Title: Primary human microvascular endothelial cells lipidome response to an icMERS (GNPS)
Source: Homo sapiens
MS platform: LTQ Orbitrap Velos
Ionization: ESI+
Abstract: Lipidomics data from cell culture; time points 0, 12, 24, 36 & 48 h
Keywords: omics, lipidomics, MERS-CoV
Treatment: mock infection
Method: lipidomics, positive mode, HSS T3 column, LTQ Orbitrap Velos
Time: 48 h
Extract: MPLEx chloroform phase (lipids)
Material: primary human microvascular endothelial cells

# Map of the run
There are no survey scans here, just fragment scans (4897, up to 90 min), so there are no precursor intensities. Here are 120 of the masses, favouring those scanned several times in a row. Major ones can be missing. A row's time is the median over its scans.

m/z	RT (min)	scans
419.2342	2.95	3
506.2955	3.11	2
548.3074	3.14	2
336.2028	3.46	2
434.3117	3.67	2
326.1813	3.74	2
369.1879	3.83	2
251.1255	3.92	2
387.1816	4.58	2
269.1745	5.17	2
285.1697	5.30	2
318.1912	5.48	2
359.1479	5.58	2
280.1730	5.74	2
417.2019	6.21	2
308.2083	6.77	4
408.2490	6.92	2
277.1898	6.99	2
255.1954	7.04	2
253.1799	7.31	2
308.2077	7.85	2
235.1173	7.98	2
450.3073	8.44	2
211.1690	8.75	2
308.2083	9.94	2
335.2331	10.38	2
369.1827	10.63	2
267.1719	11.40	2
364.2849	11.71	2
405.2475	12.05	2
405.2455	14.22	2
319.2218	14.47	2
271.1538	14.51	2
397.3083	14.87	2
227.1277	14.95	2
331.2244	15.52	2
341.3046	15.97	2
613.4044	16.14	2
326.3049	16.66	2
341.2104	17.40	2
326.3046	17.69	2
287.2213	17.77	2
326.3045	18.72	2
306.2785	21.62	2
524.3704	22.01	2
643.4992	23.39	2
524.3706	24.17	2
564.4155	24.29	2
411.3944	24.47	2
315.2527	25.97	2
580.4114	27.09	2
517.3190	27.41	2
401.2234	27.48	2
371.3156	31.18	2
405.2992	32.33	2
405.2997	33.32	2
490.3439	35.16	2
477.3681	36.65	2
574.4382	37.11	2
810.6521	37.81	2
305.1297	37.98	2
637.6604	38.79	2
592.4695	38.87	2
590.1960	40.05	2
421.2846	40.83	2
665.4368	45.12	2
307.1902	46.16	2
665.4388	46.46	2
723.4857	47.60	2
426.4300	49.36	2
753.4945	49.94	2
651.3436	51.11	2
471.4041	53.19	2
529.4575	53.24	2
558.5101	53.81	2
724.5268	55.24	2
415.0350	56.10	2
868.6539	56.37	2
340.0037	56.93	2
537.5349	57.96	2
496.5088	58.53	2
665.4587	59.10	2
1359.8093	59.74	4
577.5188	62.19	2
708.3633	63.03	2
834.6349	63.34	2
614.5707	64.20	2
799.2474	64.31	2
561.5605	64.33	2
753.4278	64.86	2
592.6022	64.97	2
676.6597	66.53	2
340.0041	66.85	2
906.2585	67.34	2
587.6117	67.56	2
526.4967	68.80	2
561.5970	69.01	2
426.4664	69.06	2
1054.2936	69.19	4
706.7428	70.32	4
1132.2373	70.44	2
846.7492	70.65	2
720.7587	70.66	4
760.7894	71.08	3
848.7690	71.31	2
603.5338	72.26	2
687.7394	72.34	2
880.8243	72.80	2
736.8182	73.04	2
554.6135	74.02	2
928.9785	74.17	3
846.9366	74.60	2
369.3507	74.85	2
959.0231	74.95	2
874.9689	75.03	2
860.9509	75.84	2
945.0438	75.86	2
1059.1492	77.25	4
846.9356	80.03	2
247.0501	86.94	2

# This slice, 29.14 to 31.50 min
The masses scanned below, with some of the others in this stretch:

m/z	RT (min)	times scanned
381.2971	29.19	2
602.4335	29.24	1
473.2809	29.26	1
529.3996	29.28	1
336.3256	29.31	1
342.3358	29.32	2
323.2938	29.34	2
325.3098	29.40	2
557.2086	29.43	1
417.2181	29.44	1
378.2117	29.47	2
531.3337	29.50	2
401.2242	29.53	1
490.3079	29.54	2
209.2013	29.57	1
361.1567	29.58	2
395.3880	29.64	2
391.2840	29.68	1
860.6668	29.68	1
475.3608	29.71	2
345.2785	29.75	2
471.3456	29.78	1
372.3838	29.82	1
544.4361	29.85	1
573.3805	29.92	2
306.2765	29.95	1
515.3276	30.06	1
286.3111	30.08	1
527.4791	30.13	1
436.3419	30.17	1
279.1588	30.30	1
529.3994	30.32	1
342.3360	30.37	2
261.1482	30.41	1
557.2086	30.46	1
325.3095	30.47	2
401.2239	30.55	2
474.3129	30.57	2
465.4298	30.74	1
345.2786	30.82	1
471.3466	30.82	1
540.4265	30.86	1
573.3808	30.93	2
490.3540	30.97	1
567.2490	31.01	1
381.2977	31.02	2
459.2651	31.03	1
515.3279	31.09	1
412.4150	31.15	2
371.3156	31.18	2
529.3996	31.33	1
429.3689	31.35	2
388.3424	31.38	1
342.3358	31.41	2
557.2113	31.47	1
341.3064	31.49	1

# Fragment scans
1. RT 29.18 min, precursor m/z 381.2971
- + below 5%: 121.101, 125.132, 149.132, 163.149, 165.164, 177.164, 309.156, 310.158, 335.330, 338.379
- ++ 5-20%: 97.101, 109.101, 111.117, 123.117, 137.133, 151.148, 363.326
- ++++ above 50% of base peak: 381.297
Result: Tentative composition C21H42NaO4+.
Peaks:
  381.297 C21H42NaO4+ precursor
  177.164 C13H21+
  165.164 C12H21+
  163.149 C12H19+
  151.148 C11H19+
  149.132 C11H17+
  137.133 C10H17+
  125.132 C9H17+
  123.117 C9H15+
  121.101 C9H13+
  111.117 C8H15+
  109.101 C8H13+
  97.101 C7H13+

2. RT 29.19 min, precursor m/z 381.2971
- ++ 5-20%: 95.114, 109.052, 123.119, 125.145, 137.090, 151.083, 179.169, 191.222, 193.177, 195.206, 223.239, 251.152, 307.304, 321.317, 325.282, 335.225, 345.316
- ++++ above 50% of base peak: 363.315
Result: Tentative composition C21H42NaO4+. This scan alone may not settle the call. Some main peaks are unassigned, so the spectrum may be mixed.

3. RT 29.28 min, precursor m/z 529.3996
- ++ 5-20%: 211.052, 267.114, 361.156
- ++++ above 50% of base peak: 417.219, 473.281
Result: Tentative composition C32H53N2O4+. Another ion of the same compound would help confirm this. Some main peaks are unassigned, so the spectrum may be mixed.

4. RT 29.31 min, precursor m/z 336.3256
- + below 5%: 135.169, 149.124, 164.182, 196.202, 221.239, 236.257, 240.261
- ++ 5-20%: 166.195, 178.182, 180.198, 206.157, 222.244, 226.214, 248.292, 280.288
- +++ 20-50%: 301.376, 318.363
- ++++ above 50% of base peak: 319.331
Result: Tentative composition C22H42NO+. This scan alone may not settle the call. Some main peaks are unassigned, so the spectrum may be mixed.

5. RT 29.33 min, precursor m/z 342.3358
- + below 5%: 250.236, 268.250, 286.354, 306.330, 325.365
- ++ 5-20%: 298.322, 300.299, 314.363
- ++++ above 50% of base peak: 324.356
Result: Tentative composition C21H44NO2+. Some main peaks are unassigned, so the spectrum may be mixed.

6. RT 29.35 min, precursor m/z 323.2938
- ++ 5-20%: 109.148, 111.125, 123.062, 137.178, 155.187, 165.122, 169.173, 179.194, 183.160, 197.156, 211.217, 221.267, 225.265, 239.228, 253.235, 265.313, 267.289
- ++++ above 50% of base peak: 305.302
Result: The ion is C21H39O2+. This scan alone may not settle the call. Some main peaks are unassigned, so the spectrum may be mixed.

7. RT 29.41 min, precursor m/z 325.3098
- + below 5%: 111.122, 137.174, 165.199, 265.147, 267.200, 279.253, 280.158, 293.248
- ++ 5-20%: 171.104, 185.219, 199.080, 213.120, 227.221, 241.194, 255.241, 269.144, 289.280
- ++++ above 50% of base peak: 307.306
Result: The ion is C21H41O2+. This scan alone may not settle the call. Some main peaks are unassigned, so the spectrum may be mixed.

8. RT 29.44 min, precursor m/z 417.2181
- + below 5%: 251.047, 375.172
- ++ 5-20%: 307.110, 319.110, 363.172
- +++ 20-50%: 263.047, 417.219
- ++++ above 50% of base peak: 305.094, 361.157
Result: Candidate ion formulas, none certain: C24H34O4P+ 0.40. Mass differences fit C4H8 to 361.157.

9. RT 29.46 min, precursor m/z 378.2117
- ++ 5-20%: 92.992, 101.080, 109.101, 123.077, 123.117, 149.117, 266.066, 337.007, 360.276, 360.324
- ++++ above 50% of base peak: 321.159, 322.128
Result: Low-mass fragments fit 149.117 C7H17O3+, 123.117 C9H15+, 109.101 C8H13+.

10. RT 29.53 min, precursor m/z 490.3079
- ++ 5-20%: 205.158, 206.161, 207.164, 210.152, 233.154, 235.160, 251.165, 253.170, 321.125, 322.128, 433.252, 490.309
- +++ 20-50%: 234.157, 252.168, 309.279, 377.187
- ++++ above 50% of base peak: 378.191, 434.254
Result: Tentative composition C28H45NO4P+. Another ion of the same compound would help confirm this.

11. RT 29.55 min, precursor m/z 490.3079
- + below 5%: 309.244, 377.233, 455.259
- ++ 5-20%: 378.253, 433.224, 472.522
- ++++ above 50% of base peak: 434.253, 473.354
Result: Tentative composition C28H45NO4P+. Another ion of the same compound would help confirm this. Some main peaks are unassigned, so the spectrum may be mixed.

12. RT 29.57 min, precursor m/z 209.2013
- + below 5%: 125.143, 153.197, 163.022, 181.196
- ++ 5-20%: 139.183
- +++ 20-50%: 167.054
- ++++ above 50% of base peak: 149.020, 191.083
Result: The ion is C13H25N2+. This scan alone may not settle the call. Some main peaks are unassigned, so the spectrum may be mixed.

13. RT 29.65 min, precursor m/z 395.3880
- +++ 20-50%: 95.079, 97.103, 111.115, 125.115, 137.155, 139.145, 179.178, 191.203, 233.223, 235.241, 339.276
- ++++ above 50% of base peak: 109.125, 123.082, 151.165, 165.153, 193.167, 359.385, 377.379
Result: Tentative composition C26H51O2+. Some main peaks are unassigned, so the spectrum may be mixed.

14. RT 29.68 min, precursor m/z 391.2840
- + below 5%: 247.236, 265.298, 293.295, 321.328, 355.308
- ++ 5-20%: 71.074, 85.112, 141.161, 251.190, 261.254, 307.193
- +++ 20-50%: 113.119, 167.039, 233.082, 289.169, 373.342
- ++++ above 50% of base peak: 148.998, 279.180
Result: Tentative composition C24H39O4+. This scan alone may not settle the call. Some main peaks are unassigned, so the spectrum may be mixed.

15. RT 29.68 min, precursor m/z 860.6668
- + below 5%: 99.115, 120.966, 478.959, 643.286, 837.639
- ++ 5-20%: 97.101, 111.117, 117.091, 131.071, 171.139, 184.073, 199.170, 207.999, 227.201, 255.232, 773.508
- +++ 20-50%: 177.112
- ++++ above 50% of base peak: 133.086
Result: Tentatively CCCCCCCCCCCCCCCCCCOCCOCCOCCOCCOCCOCCOCCOCCOCCOCCOCCOCCOCCO or a related isomer (C44H90O14, [M+NH4]+). Likely class: Organooxygen compounds.
Peaks:
  255.232 C16H31O2+
  227.201 C14H27O2+
  199.170 C12H23O2+
  177.112 C8H17O4+
  171.139 C10H19O2+
  133.086 C6H13O3+
  131.071 C6H11O3+
  117.091 C6H13O2+
  111.117 C8H15+
  97.101 C7H13+

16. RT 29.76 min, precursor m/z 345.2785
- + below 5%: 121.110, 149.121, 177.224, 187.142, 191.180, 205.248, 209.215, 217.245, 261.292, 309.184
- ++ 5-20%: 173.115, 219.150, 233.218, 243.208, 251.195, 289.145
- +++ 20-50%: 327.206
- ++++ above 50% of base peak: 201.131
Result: The ion is C23H37O2+. This scan alone may not settle the call. Some main peaks are unassigned, so the spectrum may be mixed.

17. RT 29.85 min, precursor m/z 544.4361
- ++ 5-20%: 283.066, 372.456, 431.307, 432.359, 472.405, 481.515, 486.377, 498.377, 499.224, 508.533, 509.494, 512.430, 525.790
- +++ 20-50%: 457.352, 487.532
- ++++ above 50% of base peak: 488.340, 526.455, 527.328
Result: Tentative composition C34H58NO4+. This scan alone may not settle the call. Some main peaks are unassigned, so the spectrum may be mixed.

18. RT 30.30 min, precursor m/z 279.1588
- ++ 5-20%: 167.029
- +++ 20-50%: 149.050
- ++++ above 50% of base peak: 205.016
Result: Tentative composition C16H23O4+. Another ion of the same compound would help confirm this. Some main peaks are unassigned, so the spectrum may be mixed.

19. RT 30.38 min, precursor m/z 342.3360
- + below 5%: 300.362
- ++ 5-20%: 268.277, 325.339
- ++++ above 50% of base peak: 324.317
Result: Tentative composition C21H44NO2+. Some main peaks are unassigned, so the spectrum may be mixed.

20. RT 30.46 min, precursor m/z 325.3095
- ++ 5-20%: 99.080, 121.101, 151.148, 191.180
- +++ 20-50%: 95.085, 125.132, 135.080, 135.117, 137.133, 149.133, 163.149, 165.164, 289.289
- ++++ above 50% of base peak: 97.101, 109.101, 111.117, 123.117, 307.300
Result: Likely formula C21H40O2 ([M+H]+, ion C21H41O2+). Likely class: Fatty Acyls.
Peaks:
  307.300 C21H39O+ loss of H2O
  289.289 C21H37+ loss of 2 H2O
  165.164 C12H21+
  163.149 C12H19+
  151.148 C11H19+
  149.133 C11H17+
  137.133 C10H17+
  135.117 C10H15+
  125.132 C9H17+
  123.117 C9H15+
  121.101 C9H13+
  111.117 C8H15+
  109.101 C8H13+
  99.080 C6H11O+
  97.101 C7H13+
  95.085 C7H11+

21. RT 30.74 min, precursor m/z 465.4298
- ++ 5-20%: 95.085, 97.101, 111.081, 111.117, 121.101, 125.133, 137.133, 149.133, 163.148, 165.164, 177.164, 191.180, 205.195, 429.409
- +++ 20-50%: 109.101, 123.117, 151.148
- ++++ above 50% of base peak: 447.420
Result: Likely formula C30H56O3 ([M+H]+, ion C30H57O3+).
Peaks:
  447.420 C30H55O2+ loss of H2O
  429.409 C30H53O+ loss of 2 H2O
  205.195 C15H25+
  191.180 C14H23+
  177.164 C13H21+
  165.164 C12H21+
  163.148 C12H19+
  151.148 C11H19+
  149.133 C11H17+
  137.133 C10H17+
  125.133 C9H17+
  123.117 C9H15+
  121.101 C9H13+
  111.117 C8H15+
  111.081 C7H11O+
  109.101 C8H13+
  97.101 C7H13+
  95.085 C7H11+

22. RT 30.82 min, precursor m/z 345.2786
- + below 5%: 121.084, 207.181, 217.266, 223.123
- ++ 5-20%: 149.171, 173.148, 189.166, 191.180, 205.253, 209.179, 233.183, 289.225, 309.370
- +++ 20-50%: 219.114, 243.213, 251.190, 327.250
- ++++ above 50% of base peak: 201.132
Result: The ion is C23H37O2+. This scan alone may not settle the call. Some main peaks are unassigned, so the spectrum may be mixed.

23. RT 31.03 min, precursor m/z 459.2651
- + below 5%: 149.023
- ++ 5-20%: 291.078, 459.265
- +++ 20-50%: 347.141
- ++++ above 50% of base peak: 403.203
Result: Tentative composition C27H40O4P+.
Peaks:
  459.265 C27H40O4P+ precursor
  403.203 C23H32O4P+ loss of C4H8
  347.141 C19H24O4P+
  291.078 C15H16O4P+

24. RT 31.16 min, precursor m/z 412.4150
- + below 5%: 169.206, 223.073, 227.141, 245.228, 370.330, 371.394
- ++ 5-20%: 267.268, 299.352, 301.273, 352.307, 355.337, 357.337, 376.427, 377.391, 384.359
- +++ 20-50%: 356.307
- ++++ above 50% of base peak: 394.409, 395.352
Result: Tentative composition C26H54NO2+. Some main peaks are unassigned, so the spectrum may be mixed.

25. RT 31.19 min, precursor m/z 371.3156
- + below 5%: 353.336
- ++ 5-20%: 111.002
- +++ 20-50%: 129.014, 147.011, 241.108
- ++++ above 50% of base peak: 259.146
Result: The ion is C22H43O4+. This scan alone may not settle the call. Some main peaks are unassigned, so the spectrum may be mixed.

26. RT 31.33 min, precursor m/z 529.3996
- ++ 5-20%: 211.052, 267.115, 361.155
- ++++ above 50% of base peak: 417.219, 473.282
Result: Tentative composition C32H53N2O4+. Another ion of the same compound would help confirm this. Some main peaks are unassigned, so the spectrum may be mixed.

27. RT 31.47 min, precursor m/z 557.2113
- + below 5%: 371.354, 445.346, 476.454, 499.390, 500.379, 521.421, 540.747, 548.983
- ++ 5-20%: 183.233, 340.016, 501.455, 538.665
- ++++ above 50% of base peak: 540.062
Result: Tentative composition C28H38BrN4O3+. Some main peaks are unassigned, so the spectrum may be mixed.

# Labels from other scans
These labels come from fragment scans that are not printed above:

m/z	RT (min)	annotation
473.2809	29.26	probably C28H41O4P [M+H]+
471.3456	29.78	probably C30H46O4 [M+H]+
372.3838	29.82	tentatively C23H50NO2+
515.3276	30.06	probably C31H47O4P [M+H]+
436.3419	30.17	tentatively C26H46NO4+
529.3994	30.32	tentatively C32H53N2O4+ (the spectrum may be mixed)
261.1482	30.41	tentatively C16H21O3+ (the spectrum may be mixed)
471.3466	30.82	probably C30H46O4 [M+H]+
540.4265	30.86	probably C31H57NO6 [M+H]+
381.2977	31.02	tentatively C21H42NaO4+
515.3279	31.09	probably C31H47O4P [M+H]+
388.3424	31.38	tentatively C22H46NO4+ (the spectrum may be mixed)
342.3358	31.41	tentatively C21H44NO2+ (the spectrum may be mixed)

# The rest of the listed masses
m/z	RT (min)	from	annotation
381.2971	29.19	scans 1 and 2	tentatively C21H42NaO4+
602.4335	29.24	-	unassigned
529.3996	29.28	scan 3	tentatively C32H53N2O4+ (the spectrum may be mixed)
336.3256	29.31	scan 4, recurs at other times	tentatively C22H42NO+ (the spectrum may be mixed) (perhaps background, or a peak's tail)
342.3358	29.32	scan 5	tentatively C21H44NO2+ (the spectrum may be mixed)
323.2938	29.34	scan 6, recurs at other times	probably C21H39O2+ (the spectrum may be mixed) (perhaps background, or a peak's tail)
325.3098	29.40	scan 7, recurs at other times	probably C21H41O2+ (the spectrum may be mixed) (perhaps background, or a peak's tail)
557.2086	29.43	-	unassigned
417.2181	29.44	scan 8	unassigned
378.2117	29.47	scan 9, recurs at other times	unassigned (perhaps background, or a peak's tail)
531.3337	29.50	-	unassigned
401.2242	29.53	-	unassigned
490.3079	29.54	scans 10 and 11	tentatively C28H45NO4P+
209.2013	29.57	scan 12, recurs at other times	probably C13H25N2+ (the spectrum may be mixed) (perhaps background, or a peak's tail)
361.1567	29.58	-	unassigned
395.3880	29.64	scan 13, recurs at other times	tentatively C26H51O2+ (the spectrum may be mixed) (perhaps background, or a peak's tail)
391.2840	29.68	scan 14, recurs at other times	tentatively C24H39O4+ (the spectrum may be mixed) (perhaps background, or a peak's tail)
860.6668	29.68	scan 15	tentatively CCCCCCCCCCCCCCCCCCOCCOCCOCCOCCOCCOCCOCCOCCOCCOCCOCCOCCOCCO or an isomer, C44H90O14 [M+NH4]+, usually a lab contaminant
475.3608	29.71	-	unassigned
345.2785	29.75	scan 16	probably C23H37O2+ (the spectrum may be mixed)
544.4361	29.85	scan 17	tentatively C34H58NO4+ (the spectrum may be mixed)
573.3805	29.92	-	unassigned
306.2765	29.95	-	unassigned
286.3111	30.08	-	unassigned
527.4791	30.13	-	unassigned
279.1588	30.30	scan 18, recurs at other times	tentatively C16H23O4+ (the spectrum may be mixed) (perhaps background, or a peak's tail)
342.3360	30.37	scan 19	tentatively C21H44NO2+ (the spectrum may be mixed)
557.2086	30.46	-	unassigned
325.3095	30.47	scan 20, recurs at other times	probably C21H40O2 [M+H]+ (perhaps background, or a peak's tail)
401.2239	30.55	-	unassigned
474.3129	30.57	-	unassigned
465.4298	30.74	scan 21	probably C30H56O3 [M+H]+
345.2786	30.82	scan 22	probably C23H37O2+ (the spectrum may be mixed)
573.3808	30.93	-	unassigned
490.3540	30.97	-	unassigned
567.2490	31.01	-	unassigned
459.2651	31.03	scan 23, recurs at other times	tentatively C27H40O4P+ (perhaps background, or a peak's tail)
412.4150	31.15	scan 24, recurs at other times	tentatively C26H54NO2+ (the spectrum may be mixed) (perhaps background, or a peak's tail)
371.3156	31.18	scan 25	probably C22H43O4+ (the spectrum may be mixed)
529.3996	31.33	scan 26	tentatively C32H53N2O4+ (the spectrum may be mixed)
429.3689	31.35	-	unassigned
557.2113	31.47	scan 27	tentatively C28H38BrN4O3+ (the spectrum may be mixed)
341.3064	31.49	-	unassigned